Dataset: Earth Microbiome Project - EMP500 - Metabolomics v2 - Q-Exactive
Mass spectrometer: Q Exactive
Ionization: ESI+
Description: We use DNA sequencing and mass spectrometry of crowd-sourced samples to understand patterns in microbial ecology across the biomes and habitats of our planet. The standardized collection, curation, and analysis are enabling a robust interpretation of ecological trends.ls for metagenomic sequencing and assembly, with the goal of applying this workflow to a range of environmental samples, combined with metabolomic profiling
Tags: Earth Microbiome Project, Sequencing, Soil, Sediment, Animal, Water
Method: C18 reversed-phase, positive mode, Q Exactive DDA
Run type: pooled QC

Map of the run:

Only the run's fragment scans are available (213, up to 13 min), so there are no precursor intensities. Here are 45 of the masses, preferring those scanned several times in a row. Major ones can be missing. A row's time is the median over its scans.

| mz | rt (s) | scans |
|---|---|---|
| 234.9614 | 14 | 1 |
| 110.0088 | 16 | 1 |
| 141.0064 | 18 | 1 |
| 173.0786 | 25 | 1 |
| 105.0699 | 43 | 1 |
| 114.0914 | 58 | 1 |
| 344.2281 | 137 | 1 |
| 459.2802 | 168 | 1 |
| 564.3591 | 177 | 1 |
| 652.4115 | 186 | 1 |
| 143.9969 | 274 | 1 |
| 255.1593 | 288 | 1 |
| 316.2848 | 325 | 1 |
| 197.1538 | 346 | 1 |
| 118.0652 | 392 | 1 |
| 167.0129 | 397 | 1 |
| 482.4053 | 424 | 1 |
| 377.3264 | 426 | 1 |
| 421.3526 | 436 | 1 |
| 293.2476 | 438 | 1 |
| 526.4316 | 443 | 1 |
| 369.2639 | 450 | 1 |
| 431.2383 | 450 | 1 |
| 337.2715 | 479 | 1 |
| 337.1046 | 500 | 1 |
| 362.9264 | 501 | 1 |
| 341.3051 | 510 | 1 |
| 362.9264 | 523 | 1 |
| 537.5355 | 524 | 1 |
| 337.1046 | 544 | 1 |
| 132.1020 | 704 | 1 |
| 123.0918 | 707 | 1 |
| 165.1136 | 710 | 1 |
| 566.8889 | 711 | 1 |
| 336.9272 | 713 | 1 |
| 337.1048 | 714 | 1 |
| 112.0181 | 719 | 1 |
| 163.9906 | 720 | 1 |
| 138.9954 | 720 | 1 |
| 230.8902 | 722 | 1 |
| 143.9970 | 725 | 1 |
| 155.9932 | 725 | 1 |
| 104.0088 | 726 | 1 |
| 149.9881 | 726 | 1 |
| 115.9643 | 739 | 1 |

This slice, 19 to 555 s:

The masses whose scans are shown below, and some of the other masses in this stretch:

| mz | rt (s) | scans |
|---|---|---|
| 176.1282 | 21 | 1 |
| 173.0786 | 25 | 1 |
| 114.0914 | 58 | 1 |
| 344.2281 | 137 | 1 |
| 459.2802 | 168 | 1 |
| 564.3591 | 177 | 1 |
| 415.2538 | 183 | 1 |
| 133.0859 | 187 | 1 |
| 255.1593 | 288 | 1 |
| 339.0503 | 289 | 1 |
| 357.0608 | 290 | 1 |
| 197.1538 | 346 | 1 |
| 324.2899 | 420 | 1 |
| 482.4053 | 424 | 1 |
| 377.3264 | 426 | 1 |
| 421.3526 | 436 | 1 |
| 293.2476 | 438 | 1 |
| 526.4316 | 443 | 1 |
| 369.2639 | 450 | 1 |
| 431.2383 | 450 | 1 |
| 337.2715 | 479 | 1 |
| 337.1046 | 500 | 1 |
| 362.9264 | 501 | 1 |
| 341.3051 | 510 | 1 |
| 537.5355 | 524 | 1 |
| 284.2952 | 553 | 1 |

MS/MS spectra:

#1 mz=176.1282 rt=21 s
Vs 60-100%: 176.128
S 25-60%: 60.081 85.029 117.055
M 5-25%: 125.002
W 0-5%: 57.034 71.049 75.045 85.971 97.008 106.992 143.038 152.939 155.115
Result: Composition C8H18NO3+; not identified further.
Chance of each structure for C8H18NO3 [M]+:
- (3-carboxy-2-methoxypropyl)-trimethylazanium, COC(CC(=O)O)C[N+](C)(C)C (11%)
- [(2R)-2-hydroxy-4-methoxy-4-oxobutyl]-trimethylazanium, COC(=O)CC(O)C[N+](C)(C)C (4%)
- none of these (85%)
Annotated peaks:
- 176.128 C8H18NO3+ (precursor)
- 117.055 C5H9O3+ (loss of C3H9N)
- 85.029 C4H5O2+
- 71.049 C4H7O+
- 60.081 C3H10N+
- 57.034 C3H5O+

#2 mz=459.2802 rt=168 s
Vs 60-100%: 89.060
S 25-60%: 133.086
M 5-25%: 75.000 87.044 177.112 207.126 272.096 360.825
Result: [M+H]+ of C20H42O11: decaethylene glycol, OCCOCCOCCOCCOCCOCCOCCOCCOCCOCCO. Class: Organooxygen compounds.
Chance of each structure for C20H42O11 [M+H]+:
- decaethylene glycol, OCCOCCOCCOCCOCCOCCOCCOCCOCCOCCO (90%)
- none of these (10%)
Annotated peaks:
- 177.112 C8H17O4+
- 133.086 C6H13O3+
- 89.060 C4H9O2+
- 87.044 C4H7O2+

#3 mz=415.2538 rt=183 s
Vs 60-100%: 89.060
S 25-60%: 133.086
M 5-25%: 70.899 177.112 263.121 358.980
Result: [M+H]+ of C18H38O10: Nonaethylene glycol, OCCOCCOCCOCCOCCOCCOCCOCCOCCO. Class: Organooxygen compounds.
Chance of each structure for C18H38O10 [M+H]+:
- Nonaethylene glycol, OCCOCCOCCOCCOCCOCCOCCOCCOCCO (91%)
- none of these (9%)
Annotated peaks:
- 177.112 C8H17O4+
- 133.086 C6H13O3+
- 89.060 C4H9O2+

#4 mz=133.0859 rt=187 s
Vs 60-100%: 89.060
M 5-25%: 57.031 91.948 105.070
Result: Composition C6H13O3+; not identified further. Possibly formed in the source.
Annotated peaks:
- 89.060 C4H9O2+ (loss of C2H4O)

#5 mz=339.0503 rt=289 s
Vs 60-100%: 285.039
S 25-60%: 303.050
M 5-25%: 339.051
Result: Composition C18H11O7+; not identified further.
Annotated peaks:
- 339.051 C18H11O7+ (precursor)
- 285.039 C15H9O6+ (loss of C3H2O)

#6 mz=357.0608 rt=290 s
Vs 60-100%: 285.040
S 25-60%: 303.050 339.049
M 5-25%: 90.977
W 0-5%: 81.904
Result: Composition C18H13O8+; not identified further.
Annotated peaks:
- 339.049 C18H11O7+ (loss of H2O)
- 303.050 C15H11O7+ (loss of C3H2O)
- 285.040 C15H9O6+ (loss of C3H4O2)

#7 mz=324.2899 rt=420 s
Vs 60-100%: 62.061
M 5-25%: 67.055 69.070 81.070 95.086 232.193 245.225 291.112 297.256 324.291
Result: [M+H]+ of NAE 18:2, C20H37NO2 (rule-based lipid annotation).
Annotated peaks:
- 324.291 C20H38NO2+ (precursor)
- 95.086 C7H11+
- 81.070 C6H9+
- 69.070 C5H9+
- 67.055 C5H7+
- 62.061 C2H8NO+

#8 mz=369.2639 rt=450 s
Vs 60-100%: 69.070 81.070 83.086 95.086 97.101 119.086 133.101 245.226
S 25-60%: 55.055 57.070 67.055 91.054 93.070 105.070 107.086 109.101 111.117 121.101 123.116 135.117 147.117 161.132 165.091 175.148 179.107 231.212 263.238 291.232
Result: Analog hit: Rangiformic acid | CCCCCCCCCCCCCCC(C(=O)OC)C(CC(=O)O)C(=O)O | [M+H]+ | delta -18.0106 | -H2O. That gives C21H37O5+. Most simply water lost: an anhydro form, or an in-source dehydration ion of the same compound, position undetermined.
Annotated peaks:
- 291.232 C19H31O2+ (loss of C2H6O3)
- 263.238 C18H31O+
- 245.226 C18H29+
- 231.212 C17H27+
- 179.107 C11H15O2+
- 175.148 C13H19+
- 165.091 C10H13O2+
- 161.132 C12H17+
- 147.117 C11H15+
- 135.117 C10H15+
- 133.101 C10H13+
- 123.116 C9H15+
- 121.101 C9H13+
- 119.086 C9H11+
- 111.117 C8H15+
- 109.101 C8H13+
- 107.086 C8H11+
- 105.070 C8H9+
- 97.101 C7H13+
- 95.086 C7H11+
- 93.070 C7H9+
- 91.054 C7H7+
- 83.086 C6H11+
- 81.070 C6H9+
- 69.070 C5H9+
- 67.055 C5H7+
- 57.070 C4H9+
- 55.055 C4H7+

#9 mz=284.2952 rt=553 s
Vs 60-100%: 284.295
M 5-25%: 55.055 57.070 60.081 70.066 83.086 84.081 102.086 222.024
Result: Composition C18H38NO+; not identified further.
Chance of each structure for C18H37NO [M+H]+:
- 3-(pentadec-1-enylamino)propan-1-ol, CCCCCCCCCCCCCC=CNCCCO (10%)
- none of these (90%)
Annotated peaks:
- 284.295 C18H38NO+ (precursor)
- 84.081 C5H10N+
- 83.086 C6H11+
- 70.066 C4H8N+
- 60.081 C3H10N+
- 57.070 C4H9+
- 55.055 C4H7+

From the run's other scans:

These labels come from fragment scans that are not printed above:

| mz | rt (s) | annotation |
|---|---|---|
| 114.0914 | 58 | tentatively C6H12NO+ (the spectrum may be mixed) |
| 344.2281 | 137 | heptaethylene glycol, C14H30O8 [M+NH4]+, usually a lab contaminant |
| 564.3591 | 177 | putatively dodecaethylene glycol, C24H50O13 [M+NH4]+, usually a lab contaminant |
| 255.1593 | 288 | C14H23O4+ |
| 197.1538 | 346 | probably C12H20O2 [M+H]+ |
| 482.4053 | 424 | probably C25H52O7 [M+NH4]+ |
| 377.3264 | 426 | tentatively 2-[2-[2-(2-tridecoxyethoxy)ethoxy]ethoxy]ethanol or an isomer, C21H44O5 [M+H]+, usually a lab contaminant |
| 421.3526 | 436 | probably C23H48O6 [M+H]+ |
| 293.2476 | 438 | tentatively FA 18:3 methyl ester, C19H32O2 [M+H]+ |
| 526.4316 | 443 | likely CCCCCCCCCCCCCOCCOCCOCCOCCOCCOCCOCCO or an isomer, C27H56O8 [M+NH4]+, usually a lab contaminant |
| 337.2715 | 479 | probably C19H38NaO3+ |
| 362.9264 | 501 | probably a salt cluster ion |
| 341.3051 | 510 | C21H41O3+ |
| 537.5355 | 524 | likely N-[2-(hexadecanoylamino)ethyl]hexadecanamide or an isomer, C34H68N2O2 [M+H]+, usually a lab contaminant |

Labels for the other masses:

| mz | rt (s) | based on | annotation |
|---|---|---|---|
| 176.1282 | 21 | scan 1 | C8H18NO3+ |
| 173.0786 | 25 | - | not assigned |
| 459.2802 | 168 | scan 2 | decaethylene glycol, C20H42O11 [M+H]+, usually a lab contaminant |
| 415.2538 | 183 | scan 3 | Nonaethylene glycol, C18H38O10 [M+H]+, usually a lab contaminant |
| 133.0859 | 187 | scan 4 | C6H13O3+ |
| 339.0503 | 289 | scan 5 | C18H11O7+ |
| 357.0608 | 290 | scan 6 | C18H13O8+ |
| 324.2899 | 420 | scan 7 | NAE 18:2, C20H37NO2 [M+H]+ |
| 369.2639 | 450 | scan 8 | C21H37O5+ |
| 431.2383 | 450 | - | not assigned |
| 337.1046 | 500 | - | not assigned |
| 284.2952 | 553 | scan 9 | C18H38NO+ |